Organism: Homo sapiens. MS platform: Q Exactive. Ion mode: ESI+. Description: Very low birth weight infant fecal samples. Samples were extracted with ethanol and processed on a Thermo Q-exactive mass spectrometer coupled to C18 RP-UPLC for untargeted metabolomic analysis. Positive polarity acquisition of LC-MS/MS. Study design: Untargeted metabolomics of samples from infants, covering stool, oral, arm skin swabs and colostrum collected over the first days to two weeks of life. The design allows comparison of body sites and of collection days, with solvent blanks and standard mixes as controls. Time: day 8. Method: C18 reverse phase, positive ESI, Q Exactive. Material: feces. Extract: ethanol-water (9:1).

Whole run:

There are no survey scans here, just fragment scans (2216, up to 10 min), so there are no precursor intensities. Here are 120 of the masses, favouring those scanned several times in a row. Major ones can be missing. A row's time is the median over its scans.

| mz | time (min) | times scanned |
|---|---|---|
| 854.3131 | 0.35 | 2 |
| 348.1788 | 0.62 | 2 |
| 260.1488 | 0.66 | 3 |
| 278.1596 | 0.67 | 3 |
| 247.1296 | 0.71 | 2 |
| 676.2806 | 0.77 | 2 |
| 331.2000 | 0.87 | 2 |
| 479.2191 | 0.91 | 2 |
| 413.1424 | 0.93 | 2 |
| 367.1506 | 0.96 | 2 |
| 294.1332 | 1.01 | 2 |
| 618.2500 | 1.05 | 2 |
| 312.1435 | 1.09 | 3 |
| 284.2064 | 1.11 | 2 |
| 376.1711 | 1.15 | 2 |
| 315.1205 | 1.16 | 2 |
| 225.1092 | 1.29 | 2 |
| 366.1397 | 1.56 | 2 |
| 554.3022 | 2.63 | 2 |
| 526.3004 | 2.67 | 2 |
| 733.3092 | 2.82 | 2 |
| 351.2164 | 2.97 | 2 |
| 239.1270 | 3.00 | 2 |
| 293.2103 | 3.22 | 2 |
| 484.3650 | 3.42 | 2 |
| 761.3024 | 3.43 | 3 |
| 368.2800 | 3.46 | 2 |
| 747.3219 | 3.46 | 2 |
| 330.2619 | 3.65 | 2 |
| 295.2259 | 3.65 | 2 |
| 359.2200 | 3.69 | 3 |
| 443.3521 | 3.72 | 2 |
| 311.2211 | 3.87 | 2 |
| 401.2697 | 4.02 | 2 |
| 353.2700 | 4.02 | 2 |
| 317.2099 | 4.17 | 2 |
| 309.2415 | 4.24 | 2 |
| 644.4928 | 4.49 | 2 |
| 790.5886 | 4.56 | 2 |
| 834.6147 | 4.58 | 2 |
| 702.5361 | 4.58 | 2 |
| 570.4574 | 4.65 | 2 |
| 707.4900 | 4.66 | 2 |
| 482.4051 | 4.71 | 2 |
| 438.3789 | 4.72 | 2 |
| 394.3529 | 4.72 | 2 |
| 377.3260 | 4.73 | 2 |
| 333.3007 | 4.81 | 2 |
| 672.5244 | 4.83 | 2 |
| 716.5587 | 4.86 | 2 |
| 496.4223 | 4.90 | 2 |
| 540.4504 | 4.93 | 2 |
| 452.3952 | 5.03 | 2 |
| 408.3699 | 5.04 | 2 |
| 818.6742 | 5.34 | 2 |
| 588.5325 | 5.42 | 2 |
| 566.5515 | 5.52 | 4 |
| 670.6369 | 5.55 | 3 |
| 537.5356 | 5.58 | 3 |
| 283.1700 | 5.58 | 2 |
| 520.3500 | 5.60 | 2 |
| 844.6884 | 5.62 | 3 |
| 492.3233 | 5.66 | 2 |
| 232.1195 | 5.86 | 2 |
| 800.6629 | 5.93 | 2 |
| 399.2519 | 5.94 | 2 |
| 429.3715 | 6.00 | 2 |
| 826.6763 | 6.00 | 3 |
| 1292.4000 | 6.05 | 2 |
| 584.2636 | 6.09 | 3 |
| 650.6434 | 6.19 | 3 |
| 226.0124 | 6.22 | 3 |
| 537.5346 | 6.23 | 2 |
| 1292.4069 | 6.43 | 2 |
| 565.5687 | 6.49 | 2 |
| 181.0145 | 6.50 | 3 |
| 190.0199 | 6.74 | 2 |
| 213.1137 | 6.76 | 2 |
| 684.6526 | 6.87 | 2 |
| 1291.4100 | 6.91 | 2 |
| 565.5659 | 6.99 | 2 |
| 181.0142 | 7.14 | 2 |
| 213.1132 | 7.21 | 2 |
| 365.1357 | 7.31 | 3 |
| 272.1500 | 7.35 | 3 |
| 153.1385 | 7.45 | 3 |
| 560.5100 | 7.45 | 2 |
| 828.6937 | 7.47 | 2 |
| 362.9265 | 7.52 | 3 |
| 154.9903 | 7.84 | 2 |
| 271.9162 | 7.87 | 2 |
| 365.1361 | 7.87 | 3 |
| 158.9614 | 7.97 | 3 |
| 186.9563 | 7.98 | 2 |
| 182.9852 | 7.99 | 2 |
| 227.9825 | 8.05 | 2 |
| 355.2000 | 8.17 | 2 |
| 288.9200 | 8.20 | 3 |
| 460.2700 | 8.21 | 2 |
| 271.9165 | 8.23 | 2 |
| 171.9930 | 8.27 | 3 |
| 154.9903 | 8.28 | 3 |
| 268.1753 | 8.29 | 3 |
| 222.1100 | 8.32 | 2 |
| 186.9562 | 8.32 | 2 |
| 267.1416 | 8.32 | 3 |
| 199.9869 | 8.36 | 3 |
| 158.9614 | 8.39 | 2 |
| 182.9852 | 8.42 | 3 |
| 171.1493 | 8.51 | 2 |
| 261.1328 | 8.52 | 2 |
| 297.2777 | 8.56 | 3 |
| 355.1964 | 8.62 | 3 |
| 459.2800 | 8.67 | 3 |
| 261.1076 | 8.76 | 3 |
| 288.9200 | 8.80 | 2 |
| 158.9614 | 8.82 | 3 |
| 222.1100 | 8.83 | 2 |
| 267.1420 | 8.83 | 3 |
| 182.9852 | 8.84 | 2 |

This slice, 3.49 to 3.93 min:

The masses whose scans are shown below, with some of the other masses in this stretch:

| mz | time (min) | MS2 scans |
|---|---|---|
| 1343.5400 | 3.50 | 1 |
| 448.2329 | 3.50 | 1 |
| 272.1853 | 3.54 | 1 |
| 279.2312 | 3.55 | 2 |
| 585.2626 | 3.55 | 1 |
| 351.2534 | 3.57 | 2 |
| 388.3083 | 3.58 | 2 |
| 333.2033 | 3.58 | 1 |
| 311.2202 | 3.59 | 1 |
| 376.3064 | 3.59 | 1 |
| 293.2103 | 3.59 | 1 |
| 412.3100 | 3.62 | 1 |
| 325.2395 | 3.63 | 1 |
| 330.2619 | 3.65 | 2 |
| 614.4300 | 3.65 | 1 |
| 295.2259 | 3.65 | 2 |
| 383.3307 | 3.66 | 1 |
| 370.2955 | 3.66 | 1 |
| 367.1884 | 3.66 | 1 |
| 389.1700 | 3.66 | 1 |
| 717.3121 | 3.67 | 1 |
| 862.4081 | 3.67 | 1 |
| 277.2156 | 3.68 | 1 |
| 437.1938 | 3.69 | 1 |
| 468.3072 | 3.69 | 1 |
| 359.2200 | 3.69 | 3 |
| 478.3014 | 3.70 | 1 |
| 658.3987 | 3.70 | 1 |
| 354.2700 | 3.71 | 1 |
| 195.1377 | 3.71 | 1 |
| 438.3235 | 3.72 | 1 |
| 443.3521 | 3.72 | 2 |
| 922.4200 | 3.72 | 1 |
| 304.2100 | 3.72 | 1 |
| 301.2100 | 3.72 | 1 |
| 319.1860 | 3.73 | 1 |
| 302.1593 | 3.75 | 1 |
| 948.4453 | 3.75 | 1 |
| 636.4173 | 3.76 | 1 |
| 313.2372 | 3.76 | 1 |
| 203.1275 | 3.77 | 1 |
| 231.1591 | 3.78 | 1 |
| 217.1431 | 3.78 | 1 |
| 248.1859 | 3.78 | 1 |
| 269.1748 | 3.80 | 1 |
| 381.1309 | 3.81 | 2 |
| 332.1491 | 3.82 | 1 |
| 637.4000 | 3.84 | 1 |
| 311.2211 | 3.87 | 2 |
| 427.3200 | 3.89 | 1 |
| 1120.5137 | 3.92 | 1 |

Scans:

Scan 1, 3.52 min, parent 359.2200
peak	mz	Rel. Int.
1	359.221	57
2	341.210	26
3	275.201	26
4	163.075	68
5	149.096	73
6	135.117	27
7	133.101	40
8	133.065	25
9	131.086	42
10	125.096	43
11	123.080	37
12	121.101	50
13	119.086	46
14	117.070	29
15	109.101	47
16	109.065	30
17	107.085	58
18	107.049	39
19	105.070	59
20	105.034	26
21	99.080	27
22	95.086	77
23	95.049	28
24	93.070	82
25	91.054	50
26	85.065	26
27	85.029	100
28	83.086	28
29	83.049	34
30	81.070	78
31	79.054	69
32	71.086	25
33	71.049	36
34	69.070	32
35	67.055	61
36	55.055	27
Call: Tentative composition C22H31O4+. Estimated probability 0.84.
Peak assignments:
55.055: C4H7+
67.055: C5H7+
69.070: C5H9+
71.049: C4H7O+
71.086: C5H11+
79.054: C6H7+
81.070: C6H9+
83.049: C5H7O+
83.086: C6H11+
85.029: C4H5O2+
85.065: C5H9O+
91.054: C7H7+
93.070: C7H9+
95.049: C6H7O+
95.086: C7H11+
99.080: C6H11O+
105.034: C7H5O+
105.070: C8H9+
107.049: C7H7O+
107.085: C8H11+
109.065: C7H9O+
109.101: C8H13+
117.070: C9H9+
119.086: C9H11+
121.101: C9H13+
123.080: C8H11O+
125.096: C8H13O+
131.086: C10H11+
133.065: C9H9O+
133.101: C10H13+
135.117: C10H15+
149.096: C10H13O+
163.075: C10H11O2+
275.201: C18H27O2+
341.210: C22H29O3+
359.221: C22H31O4+ precursor

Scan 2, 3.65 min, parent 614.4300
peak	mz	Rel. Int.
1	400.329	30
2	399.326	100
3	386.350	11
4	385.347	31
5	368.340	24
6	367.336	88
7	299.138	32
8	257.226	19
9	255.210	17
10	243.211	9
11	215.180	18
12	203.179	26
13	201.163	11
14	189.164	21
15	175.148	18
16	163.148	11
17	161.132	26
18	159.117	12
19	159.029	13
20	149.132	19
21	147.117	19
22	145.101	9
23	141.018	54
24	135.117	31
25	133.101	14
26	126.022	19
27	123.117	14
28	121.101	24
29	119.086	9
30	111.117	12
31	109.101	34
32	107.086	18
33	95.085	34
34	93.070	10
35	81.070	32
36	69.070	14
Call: Ion formula C33H60NO9+; adduct and structure open. Estimated probability 0.99. Likely class: Steroids and steroid derivatives.
Peak assignments:
69.070: C5H9+
81.070: C6H9+
93.070: C7H9+
95.085: C7H11+
107.086: C8H11+
109.101: C8H13+
111.117: C8H15+
119.086: C9H11+
121.101: C9H13+
123.117: C9H15+
133.101: C10H13+
135.117: C10H15+
141.018: C6H5O4+
145.101: C11H13+
147.117: C11H15+
149.132: C11H17+
159.029: C6H7O5+
159.117: C12H15+
161.132: C12H17+
163.148: C12H19+
175.148: C13H19+
189.164: C14H21+
201.163: C15H21+
203.179: C15H23+
215.180: C16H23+
243.211: C18H27+
255.210: C19H27+
257.226: C19H29+
299.138: C14H21NO6+•
385.347: C27H45O+

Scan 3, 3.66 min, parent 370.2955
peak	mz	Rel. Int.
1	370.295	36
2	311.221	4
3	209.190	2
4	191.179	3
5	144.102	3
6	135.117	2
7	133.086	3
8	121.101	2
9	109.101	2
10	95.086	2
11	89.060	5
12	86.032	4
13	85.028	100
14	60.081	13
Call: [M+H]+ of CAR 14:1, C21H39NO4 (rule-based lipid annotation).
Peak assignments:
60.081: C3H10N+
85.028: C4H5O2+
311.221: C18H31O4+
370.295: C21H40NO4+ precursor

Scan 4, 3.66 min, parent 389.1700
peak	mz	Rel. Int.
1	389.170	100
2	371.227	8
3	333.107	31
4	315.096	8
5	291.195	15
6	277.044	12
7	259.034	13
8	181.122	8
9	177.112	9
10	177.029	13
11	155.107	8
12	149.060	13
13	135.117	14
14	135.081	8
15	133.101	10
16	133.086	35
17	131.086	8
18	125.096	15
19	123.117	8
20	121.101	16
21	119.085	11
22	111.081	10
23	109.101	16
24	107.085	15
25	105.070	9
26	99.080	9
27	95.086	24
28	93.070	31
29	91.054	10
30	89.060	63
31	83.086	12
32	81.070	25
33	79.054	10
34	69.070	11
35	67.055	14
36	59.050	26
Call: Likely formula C16H31O7P ([M+Na]+, ion C16H31NaO7P+). A better scan would help confirm this. Estimated probability 0.84.
Peak assignments:
59.050: C3H7O+
67.055: C5H7+
69.070: C5H9+
79.054: C6H7+
81.070: C6H9+
83.086: C6H11+
89.060: C4H9O2+
91.054: C7H7+
93.070: C7H9+
95.086: C7H11+
99.080: C6H11O+
105.070: C8H9+
107.085: C8H11+
109.101: C8H13+
111.081: C7H11O+
119.085: C9H11+
121.101: C9H13+
123.117: C9H15+
125.096: C8H13O+
131.086: C10H11+
133.086: C6H13O3+
133.101: C10H13+
135.081: C9H11O+
135.117: C10H15+
149.060: C9H9O2+
155.107: C9H15O2+
177.029: C4H11NaO4P+
177.112: C8H17O4+
181.122: C11H17O2+
259.034: C8H13NaO6P+
277.044: C8H15NaO7P+
291.195: C16H28NaO3+
315.096: C12H21NaO6P+
333.107: C12H23NaO7P+
389.170: C16H31NaO7P+ precursor

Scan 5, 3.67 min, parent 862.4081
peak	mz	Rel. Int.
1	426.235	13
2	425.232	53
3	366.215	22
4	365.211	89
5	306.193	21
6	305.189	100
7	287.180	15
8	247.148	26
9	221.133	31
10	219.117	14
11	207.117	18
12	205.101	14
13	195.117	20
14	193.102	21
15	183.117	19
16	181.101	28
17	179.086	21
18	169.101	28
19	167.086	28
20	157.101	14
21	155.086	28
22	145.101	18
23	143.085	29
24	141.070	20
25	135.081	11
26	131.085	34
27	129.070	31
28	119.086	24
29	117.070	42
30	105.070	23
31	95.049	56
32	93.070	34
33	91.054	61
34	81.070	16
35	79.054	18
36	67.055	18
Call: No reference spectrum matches. No confident formula. Small ions: 169.101 C13H13+, 157.101 C12H13+, 155.086 C12H11+, 145.101 C11H13+, 143.085 C11H11+, 141.070 C11H9+, 131.085 C10H11+, 129.070 C10H9+, 119.086 C9H11+, 117.070 C9H9+, 105.070 C8H9+, 93.070 C7H9+, 91.054 C7H7+, 81.070 C6H9+, 79.054 C6H7+, 67.055 C5H7+.

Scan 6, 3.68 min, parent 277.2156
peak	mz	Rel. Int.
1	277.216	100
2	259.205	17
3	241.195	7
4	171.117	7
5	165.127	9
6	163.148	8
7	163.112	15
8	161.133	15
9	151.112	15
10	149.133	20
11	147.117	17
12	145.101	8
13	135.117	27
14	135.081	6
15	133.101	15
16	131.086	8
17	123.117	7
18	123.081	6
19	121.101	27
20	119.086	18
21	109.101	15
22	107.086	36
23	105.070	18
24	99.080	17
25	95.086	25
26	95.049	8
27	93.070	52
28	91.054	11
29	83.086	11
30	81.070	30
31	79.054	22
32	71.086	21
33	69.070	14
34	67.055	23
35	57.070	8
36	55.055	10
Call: Ion formula C18H29O2+; adduct and structure open. Possibly formed in the source. Estimated probability 1.00.
Peak assignments:
55.055: C4H7+
57.070: C4H9+
67.055: C5H7+
69.070: C5H9+
71.086: C5H11+
79.054: C6H7+
81.070: C6H9+
83.086: C6H11+
91.054: C7H7+
93.070: C7H9+
95.049: C6H7O+
95.086: C7H11+
99.080: C6H11O+
105.070: C8H9+
107.086: C8H11+
109.101: C8H13+
119.086: C9H11+
121.101: C9H13+
123.081: C8H11O+
123.117: C9H15+
131.086: C10H11+
133.101: C10H13+
135.081: C9H11O+
135.117: C10H15+
145.101: C11H13+
147.117: C11H15+
149.133: C11H17+
151.112: C10H15O+
161.133: C12H17+
163.112: C11H15O+
163.148: C12H19+
165.127: C11H17O+
241.195: C18H25+
259.205: C18H27O+
277.216: C18H29O2+ precursor

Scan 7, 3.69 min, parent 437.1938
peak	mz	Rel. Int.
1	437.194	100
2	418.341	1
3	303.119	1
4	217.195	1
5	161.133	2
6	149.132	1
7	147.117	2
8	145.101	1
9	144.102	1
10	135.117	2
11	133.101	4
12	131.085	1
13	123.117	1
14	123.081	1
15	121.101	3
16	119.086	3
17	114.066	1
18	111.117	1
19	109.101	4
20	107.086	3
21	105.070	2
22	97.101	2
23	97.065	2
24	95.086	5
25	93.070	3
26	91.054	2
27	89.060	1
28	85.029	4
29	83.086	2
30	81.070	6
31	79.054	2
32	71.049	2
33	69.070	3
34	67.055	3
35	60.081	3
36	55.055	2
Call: Likely formula C24H30O6 ([M+Na]+, ion C24H30NaO6+). Estimated probability 0.73.
Peak assignments:
55.055: C4H7+
67.055: C5H7+
69.070: C5H9+
71.049: C4H7O+
79.054: C6H7+
81.070: C6H9+
83.086: C6H11+
85.029: C4H5O2+
91.054: C7H7+
93.070: C7H9+
95.086: C7H11+
97.065: C6H9O+
97.101: C7H13+
105.070: C8H9+
107.086: C8H11+
109.101: C8H13+
111.117: C8H15+
119.086: C9H11+
121.101: C9H13+
123.081: C8H11O+
123.117: C9H15+
131.085: C10H11+
133.101: C10H13+
135.117: C10H15+
145.101: C11H13+
147.117: C11H15+
149.132: C11H17+
161.133: C12H17+
217.195: C16H25+
303.119: C15H20NaO5+
437.194: C24H30NaO6+ precursor

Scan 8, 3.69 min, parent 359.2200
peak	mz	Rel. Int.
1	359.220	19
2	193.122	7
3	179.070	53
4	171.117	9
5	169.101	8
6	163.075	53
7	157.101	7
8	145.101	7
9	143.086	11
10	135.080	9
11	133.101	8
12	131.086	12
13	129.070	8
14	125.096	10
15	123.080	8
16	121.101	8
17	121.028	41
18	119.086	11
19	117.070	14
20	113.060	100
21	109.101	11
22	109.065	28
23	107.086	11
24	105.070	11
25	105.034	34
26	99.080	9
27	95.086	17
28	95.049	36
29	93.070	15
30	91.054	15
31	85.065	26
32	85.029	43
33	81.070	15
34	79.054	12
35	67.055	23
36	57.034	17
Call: Tentative composition C22H31O4+. A better scan would help confirm this. Estimated probability 0.80.
Peak assignments:
57.034: C3H5O+
67.055: C5H7+
79.054: C6H7+
81.070: C6H9+
85.029: C4H5O2+
85.065: C5H9O+
91.054: C7H7+
93.070: C7H9+
95.049: C6H7O+
95.086: C7H11+
99.080: C6H11O+
105.034: C7H5O+
105.070: C8H9+
107.086: C8H11+
109.065: C7H9O+
109.101: C8H13+
113.060: C6H9O2+
117.070: C9H9+
119.086: C9H11+
121.028: C7H5O2+
121.101: C9H13+
123.080: C8H11O+
125.096: C8H13O+
129.070: C10H9+
131.086: C10H11+
133.101: C10H13+
135.080: C9H11O+
143.086: C11H11+
145.101: C11H13+
157.101: C12H13+
163.075: C10H11O2+
169.101: C13H13+
171.117: C13H15+
179.070: C10H11O3+
193.122: C12H17O2+
359.220: C22H31O4+ precursor

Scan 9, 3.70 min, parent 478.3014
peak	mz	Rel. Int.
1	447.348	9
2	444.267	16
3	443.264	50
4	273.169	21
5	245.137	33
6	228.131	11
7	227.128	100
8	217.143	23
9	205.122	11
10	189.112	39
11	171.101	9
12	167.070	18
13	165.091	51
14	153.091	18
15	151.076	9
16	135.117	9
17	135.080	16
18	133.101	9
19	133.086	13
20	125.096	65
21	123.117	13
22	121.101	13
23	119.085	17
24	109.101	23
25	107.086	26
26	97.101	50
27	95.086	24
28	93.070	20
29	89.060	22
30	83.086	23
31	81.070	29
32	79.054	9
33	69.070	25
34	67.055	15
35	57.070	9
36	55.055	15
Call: Likely formula C23H40O9 ([M+NH4]+, ion C23H44NO9+). Estimated probability 0.90.
Peak assignments:
55.055: C4H7+
57.070: C4H9+
67.055: C5H7+
69.070: C5H9+
79.054: C6H7+
81.070: C6H9+
83.086: C6H11+
89.060: C4H9O2+
93.070: C7H9+
95.086: C7H11+
97.101: C7H13+
107.086: C8H11+
109.101: C8H13+
119.085: C9H11+
121.101: C9H13+
123.117: C9H15+
125.096: C8H13O+
133.086: C6H13O3+
133.101: C10H13+
135.080: C9H11O+
135.117: C10H15+
151.076: C9H11O2+
153.091: C9H13O2+
165.091: C10H13O2+
167.070: C9H11O3+
171.101: C9H15O3+
189.112: C9H17O4+
205.122: C13H17O2+
217.143: C11H21O4+
227.128: C12H19O4+
245.137: C12H21O5+
273.169: C14H25O5+
443.264: C23H39O8+

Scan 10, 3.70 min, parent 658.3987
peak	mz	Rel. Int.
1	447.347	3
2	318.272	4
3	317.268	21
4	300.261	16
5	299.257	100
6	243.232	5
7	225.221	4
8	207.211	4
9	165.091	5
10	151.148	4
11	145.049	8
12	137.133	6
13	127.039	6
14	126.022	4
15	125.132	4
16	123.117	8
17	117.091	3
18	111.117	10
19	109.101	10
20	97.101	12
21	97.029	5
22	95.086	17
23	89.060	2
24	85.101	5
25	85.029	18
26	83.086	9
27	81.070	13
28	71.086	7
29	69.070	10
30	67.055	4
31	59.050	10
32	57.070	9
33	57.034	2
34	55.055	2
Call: Tentative composition C30H60NO14+.
Peak assignments:
57.070: C4H9+
59.050: C3H7O+
67.055: C5H7+
69.070: C5H9+
71.086: C5H11+
81.070: C6H9+
83.086: C6H11+
85.029: C4H5O2+
85.101: C6H13+
95.086: C7H11+
97.029: C5H5O2+
97.101: C7H13+
109.101: C8H13+
111.117: C8H15+
123.117: C9H15+
125.132: C9H17+
127.039: C6H7O3+
137.133: C10H17+
145.049: C6H9O4+
165.091: C10H13O2+
243.232: C15H31O2+
299.257: C18H35O3+
317.268: C18H37O4+

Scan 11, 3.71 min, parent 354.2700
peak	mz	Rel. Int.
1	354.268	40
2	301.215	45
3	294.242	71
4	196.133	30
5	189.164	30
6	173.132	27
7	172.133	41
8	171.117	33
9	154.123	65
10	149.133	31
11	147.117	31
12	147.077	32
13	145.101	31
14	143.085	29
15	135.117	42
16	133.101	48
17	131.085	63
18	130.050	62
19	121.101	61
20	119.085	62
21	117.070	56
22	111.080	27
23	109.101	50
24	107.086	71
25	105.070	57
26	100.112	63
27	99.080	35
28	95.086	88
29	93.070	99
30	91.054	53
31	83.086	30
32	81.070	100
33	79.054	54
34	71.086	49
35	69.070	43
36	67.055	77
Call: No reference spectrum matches. No confident formula. Small ions: 149.133 C11H17+, 147.117 C11H15+, 145.101 C11H13+, 143.085 C11H11+, 135.117 C10H15+, 133.101 C10H13+, 131.085 C10H11+, 130.050 C5H8NO3+, 121.101 C9H13+, 119.085 C9H11+, 117.070 C9H9+, 109.101 C8H13+, 107.086 C8H11+, 105.070 C8H9+, 100.112 C6H14N+, 95.086 C7H11+, 93.070 C7H9+, 91.054 C7H7+, 83.086 C6H11+, 81.070 C6H9+, 79.054 C6H7+, 71.086 C5H11+, 69.070 C5H9+, 67.055 C5H7+.

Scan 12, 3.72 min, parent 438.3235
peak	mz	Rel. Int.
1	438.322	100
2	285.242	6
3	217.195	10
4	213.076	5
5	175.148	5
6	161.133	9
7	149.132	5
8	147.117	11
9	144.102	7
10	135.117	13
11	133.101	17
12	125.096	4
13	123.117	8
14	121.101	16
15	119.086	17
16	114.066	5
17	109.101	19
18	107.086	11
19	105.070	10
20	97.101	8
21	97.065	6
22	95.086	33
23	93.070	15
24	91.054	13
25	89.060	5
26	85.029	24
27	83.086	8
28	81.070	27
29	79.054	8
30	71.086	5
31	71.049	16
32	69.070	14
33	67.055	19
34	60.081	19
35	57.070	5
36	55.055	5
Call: acylcarnitine; CAR 18:3;O; C25H43NO5; [M+H]+.
Peak assignments:
55.055: C4H7+
57.070: C4H9+
60.081: C3H10N+
67.055: C5H7+
69.070: C5H9+
71.049: C4H7O+
71.086: C5H11+
79.054: C6H7+
81.070: C6H9+
83.086: C6H11+
85.029: C4H5O2+
91.054: C7H7+
93.070: C7H9+
95.086: C7H11+
97.065: C6H9O+
97.101: C7H13+
105.070: C8H9+
107.086: C8H11+
109.101: C8H13+
119.086: C9H11+
121.101: C9H13+
123.117: C9H15+
125.096: C8H13O+
133.101: C10H13+
135.117: C10H15+
144.102: C7H14NO2+
147.117: C11H15+
149.132: C11H17+
161.133: C12H17+
175.148: C13H19+
213.076: C10H13O5+
217.195: C16H25+
285.242: C17H33O3+
438.322: C25H44NO5+ precursor

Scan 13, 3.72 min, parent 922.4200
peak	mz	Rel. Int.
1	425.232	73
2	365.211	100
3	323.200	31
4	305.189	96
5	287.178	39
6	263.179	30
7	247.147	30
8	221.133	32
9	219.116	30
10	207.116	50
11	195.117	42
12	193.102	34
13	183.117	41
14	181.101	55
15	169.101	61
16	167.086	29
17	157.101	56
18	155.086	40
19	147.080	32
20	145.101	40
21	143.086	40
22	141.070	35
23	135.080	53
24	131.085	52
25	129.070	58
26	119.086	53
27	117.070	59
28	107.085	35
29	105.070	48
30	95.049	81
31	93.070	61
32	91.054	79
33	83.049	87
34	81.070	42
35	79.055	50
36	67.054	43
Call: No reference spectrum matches. No confident formula. Small ions: 169.101 C13H13+, 157.101 C12H13+, 155.086 C12H11+, 145.101 C11H13+, 143.086 C11H11+, 141.070 C11H9+, 131.085 C10H11+, 129.070 C10H9+, 119.086 C9H11+, 117.070 C9H9+, 107.085 C8H11+, 105.070 C8H9+, 93.070 C7H9+, 91.054 C7H7+, 81.070 C6H9+, 79.055 C6H7+, 67.054 C5H7+.

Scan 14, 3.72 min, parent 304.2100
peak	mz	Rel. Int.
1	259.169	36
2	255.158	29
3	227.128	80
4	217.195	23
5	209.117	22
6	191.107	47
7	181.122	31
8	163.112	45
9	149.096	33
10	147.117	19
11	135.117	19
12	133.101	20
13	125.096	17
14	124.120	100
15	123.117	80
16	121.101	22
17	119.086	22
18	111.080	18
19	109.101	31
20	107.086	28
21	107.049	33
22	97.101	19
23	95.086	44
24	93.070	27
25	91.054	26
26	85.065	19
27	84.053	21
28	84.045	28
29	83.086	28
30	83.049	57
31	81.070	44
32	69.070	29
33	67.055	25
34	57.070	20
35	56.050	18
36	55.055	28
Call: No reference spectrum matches. No confident formula. Small ions: 147.117 C11H15+, 135.117 C10H15+, 133.101 C10H13+, 123.117 C9H15+, 121.101 C9H13+, 119.086 C9H11+, 109.101 C8H13+, 107.086 C8H11+, 97.101 C7H13+, 95.086 C7H11+, 93.070 C7H9+, 91.054 C7H7+, 84.045 C4H6NO+, 83.086 C6H11+, 81.070 C6H9+, 69.070 C5H9+, 67.055 C5H7+, 57.070 C4H9+, 56.050 C3H6N+, 55.055 C4H7+.

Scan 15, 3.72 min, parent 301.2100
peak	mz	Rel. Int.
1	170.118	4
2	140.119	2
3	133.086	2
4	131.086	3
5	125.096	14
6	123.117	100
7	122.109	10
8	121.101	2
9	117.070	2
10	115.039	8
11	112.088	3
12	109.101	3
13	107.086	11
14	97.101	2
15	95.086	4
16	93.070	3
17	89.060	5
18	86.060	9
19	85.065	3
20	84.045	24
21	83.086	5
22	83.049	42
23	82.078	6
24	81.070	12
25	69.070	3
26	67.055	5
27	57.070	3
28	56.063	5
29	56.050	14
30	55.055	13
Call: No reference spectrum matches. Tentative formulas, best first: C15H29N2O4+ 0.14. Small ions: 89.060 C4H9O2+, 86.060 C4H8NO+, 84.045 C4H6NO+, 83.086 C6H11+, 81.070 C6H9+, 56.050 C3H6N+, 55.055 C4H7+.

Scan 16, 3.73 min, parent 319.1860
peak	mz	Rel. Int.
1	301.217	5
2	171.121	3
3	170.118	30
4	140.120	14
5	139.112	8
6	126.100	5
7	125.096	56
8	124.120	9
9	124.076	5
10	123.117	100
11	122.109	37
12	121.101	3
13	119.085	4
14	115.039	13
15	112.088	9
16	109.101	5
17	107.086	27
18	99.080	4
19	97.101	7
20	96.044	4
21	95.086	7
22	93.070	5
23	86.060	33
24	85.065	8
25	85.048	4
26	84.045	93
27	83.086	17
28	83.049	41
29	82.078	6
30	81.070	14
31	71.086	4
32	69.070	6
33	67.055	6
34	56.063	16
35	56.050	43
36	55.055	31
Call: Likely formula C14H23NO6 ([M+NH4]+, ion C14H27N2O6+). This ion alone may not settle the call. Estimated probability 0.86.
Peak assignments:
55.055: C4H7+
56.050: C3H6N+
67.055: C5H7+
69.070: C5H9+
81.070: C6H9+
83.049: C5H7O+
83.086: C6H11+
84.045: C4H6NO+
85.065: C5H9O+
86.060: C4H8NO+
93.070: C7H9+
95.086: C7H11+
97.101: C7H13+
107.086: C8H11+
109.101: C8H13+
115.039: C5H7O3+
119.085: C9H11+
123.117: C9H15+
124.076: C7H10NO+
125.096: C8H13O+
139.112: C9H15O+
170.118: C9H16NO2+

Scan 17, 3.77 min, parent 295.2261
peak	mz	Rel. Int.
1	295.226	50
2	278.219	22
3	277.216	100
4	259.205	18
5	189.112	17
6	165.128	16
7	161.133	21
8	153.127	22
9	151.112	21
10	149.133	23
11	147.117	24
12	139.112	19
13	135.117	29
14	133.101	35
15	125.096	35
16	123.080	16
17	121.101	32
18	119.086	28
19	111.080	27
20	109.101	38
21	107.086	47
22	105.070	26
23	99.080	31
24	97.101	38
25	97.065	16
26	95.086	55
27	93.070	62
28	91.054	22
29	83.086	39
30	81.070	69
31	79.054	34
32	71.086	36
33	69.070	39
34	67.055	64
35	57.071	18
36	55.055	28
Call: Ion formula C18H31O3+; adduct and structure open. Estimated probability 1.00.
Peak assignments:
55.055: C4H7+
57.071: C4H9+
67.055: C5H7+
69.070: C5H9+
71.086: C5H11+
79.054: C6H7+
81.070: C6H9+
83.086: C6H11+
91.054: C7H7+
93.070: C7H9+
95.086: C7H11+
97.065: C6H9O+
97.101: C7H13+
99.080: C6H11O+
105.070: C8H9+
107.086: C8H11+
109.101: C8H13+
111.080: C7H11O+
119.086: C9H11+
121.101: C9H13+
123.080: C8H11O+
125.096: C8H13O+
133.101: C10H13+
135.117: C10H15+
139.112: C9H15O+
147.117: C11H15+
149.133: C11H17+
151.112: C10H15O+
153.127: C10H17O+
161.133: C12H17+
165.128: C11H17O+
259.205: C18H27O+
277.216: C18H29O2+
295.226: C18H31O3+ precursor

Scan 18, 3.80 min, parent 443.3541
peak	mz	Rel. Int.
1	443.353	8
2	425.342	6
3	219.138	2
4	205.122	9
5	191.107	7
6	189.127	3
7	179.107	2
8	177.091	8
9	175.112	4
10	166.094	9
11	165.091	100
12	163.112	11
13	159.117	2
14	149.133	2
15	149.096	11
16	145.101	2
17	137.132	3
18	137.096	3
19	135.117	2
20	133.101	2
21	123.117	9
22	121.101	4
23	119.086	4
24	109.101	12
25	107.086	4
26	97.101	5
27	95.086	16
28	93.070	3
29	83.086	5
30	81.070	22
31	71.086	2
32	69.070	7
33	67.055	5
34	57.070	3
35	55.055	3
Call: Ion formula C29H47O3+; adduct and structure open. Estimated probability 1.00. Likely class: Prenol lipids.
Peak assignments:
67.055: C5H7+
69.070: C5H9+
81.070: C6H9+
83.086: C6H11+
95.086: C7H11+
97.101: C7H13+
109.101: C8H13+
119.086: C9H11+
123.117: C9H15+
149.096: C10H13O+
163.112: C11H15O+
165.091: C10H13O2+
177.091: C11H13O2+
191.107: C12H15O2+
205.122: C13H17O2+
425.342: C29H45O2+
443.353: C29H47O3+ precursor
Ranked candidates:
13'-carboxy-alpha-tocopherol, Cc1c(C)c2c(c(C)c1O)CCC(C)(CCCC(C)CCCC(C)CCCC(C)C(=O)O)O2 as [M+H-H2O]+ 9%
CC(C=O)=CCCC(C)CCCC(C)CCCC1(C)CCc2c(C)c(O)c(C)c(C)c2O1 as [M+H]+ (in silico) 3%
none of these 88%

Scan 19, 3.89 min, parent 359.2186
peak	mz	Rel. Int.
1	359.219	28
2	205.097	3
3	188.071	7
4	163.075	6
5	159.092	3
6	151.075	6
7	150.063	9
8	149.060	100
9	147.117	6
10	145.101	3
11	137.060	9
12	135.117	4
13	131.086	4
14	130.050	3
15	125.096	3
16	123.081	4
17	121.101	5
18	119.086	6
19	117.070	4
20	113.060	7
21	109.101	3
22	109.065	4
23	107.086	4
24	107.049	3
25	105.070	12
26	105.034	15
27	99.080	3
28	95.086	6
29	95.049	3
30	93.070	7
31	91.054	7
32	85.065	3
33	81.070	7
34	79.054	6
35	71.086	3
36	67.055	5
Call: Tentative composition C20H32NaO4+. Estimated probability 0.66.
Peak assignments:
67.055: C5H7+
79.054: C6H7+
81.070: C6H9+
91.054: C7H7+
93.070: C7H9+
95.086: C7H11+
105.034: C7H5O+
105.070: C8H9+
107.086: C8H11+
109.065: C7H9O+
113.060: C6H9O2+
119.086: C9H11+
121.101: C9H13+
123.081: C8H11O+
137.060: C8H9O2+
147.117: C11H15+
149.060: C9H9O2+
151.075: C9H11O2+
163.075: C10H11O2+
359.219: C20H32NaO4+ precursor

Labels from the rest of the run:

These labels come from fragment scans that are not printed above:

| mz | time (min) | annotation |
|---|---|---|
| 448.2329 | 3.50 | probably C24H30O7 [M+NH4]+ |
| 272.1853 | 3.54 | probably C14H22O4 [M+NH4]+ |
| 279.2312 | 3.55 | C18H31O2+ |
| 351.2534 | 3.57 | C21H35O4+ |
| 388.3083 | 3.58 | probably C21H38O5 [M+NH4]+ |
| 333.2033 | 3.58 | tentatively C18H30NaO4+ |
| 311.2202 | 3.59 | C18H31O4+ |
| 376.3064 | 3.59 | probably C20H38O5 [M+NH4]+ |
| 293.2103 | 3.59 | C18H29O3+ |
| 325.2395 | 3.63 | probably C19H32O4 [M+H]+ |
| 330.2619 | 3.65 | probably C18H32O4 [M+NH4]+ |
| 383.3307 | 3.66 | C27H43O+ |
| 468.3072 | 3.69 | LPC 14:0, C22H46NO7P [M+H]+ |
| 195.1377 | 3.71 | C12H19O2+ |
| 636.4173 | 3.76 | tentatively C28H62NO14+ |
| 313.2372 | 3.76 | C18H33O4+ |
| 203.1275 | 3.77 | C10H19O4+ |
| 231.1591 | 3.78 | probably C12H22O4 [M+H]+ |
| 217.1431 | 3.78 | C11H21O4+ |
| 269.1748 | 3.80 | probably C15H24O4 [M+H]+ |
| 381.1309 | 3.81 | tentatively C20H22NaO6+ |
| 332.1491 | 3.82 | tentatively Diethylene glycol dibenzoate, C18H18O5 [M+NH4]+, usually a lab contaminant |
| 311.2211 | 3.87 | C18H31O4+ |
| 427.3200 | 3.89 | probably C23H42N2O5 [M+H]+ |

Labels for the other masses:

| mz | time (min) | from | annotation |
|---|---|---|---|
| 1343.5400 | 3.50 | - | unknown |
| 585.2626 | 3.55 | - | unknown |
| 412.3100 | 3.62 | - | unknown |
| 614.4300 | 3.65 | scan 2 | C33H60NO9+ |
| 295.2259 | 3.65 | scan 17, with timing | probably [M+H-H2O]+ of the molecule that gives 330.2619 (C18H32O4) |
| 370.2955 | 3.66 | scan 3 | CAR 14:1, C21H39NO4 [M+H]+ |
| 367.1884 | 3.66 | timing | probably [M+H]+ of the molecule that gives 389.1700 (C16H31O7P) |
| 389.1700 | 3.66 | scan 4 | probably C16H31O7P [M+Na]+ |
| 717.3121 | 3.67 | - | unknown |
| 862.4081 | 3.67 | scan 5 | unknown |
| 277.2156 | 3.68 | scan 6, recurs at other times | C18H29O2+ (perhaps background, or a peak's tail) |
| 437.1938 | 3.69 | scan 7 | probably C24H30O6 [M+Na]+ |
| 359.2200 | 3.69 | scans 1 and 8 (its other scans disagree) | tentatively C22H31O4+ |
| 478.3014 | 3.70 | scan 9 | probably C23H40O9 [M+NH4]+ |
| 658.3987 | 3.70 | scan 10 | tentatively C30H60NO14+ |
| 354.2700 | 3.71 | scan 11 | unknown |
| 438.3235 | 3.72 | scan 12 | CAR 18:3;O, C25H43NO5 [M+H]+ |
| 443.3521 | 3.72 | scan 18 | C29H47O3+ |
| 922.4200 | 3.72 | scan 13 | unknown |
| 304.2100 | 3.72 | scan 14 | unknown |
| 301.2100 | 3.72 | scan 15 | unknown |
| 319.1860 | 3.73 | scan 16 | probably C14H23NO6 [M+NH4]+ |
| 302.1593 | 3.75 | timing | probably [M+H]+ of the molecule that gives 319.1860 (C14H23NO6) |
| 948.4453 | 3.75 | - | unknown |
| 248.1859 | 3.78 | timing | probably [M+NH4]+ of the molecule that gives 231.1591 (C12H22O4) |
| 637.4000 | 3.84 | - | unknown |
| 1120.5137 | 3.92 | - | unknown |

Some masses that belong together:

- At 3.65 min, 2 masses probably come from one molecule, C18H32O4: 330.2619 [M+NH4]+ and 295.2259 [M+H-H2O]+.
- At 3.66 min, 2 masses probably come from one molecule, C16H31O7P: 389.1700 [M+Na]+ and 367.1884 [M+H]+.
- At 3.73 min, 2 masses probably come from one molecule, C14H23NO6: 319.1860 [M+NH4]+ and 302.1593 [M+H]+.
- At 3.78 min, 2 masses probably come from one molecule, C12H22O4: 231.1591 [M+H]+ and 248.1859 [M+NH4]+.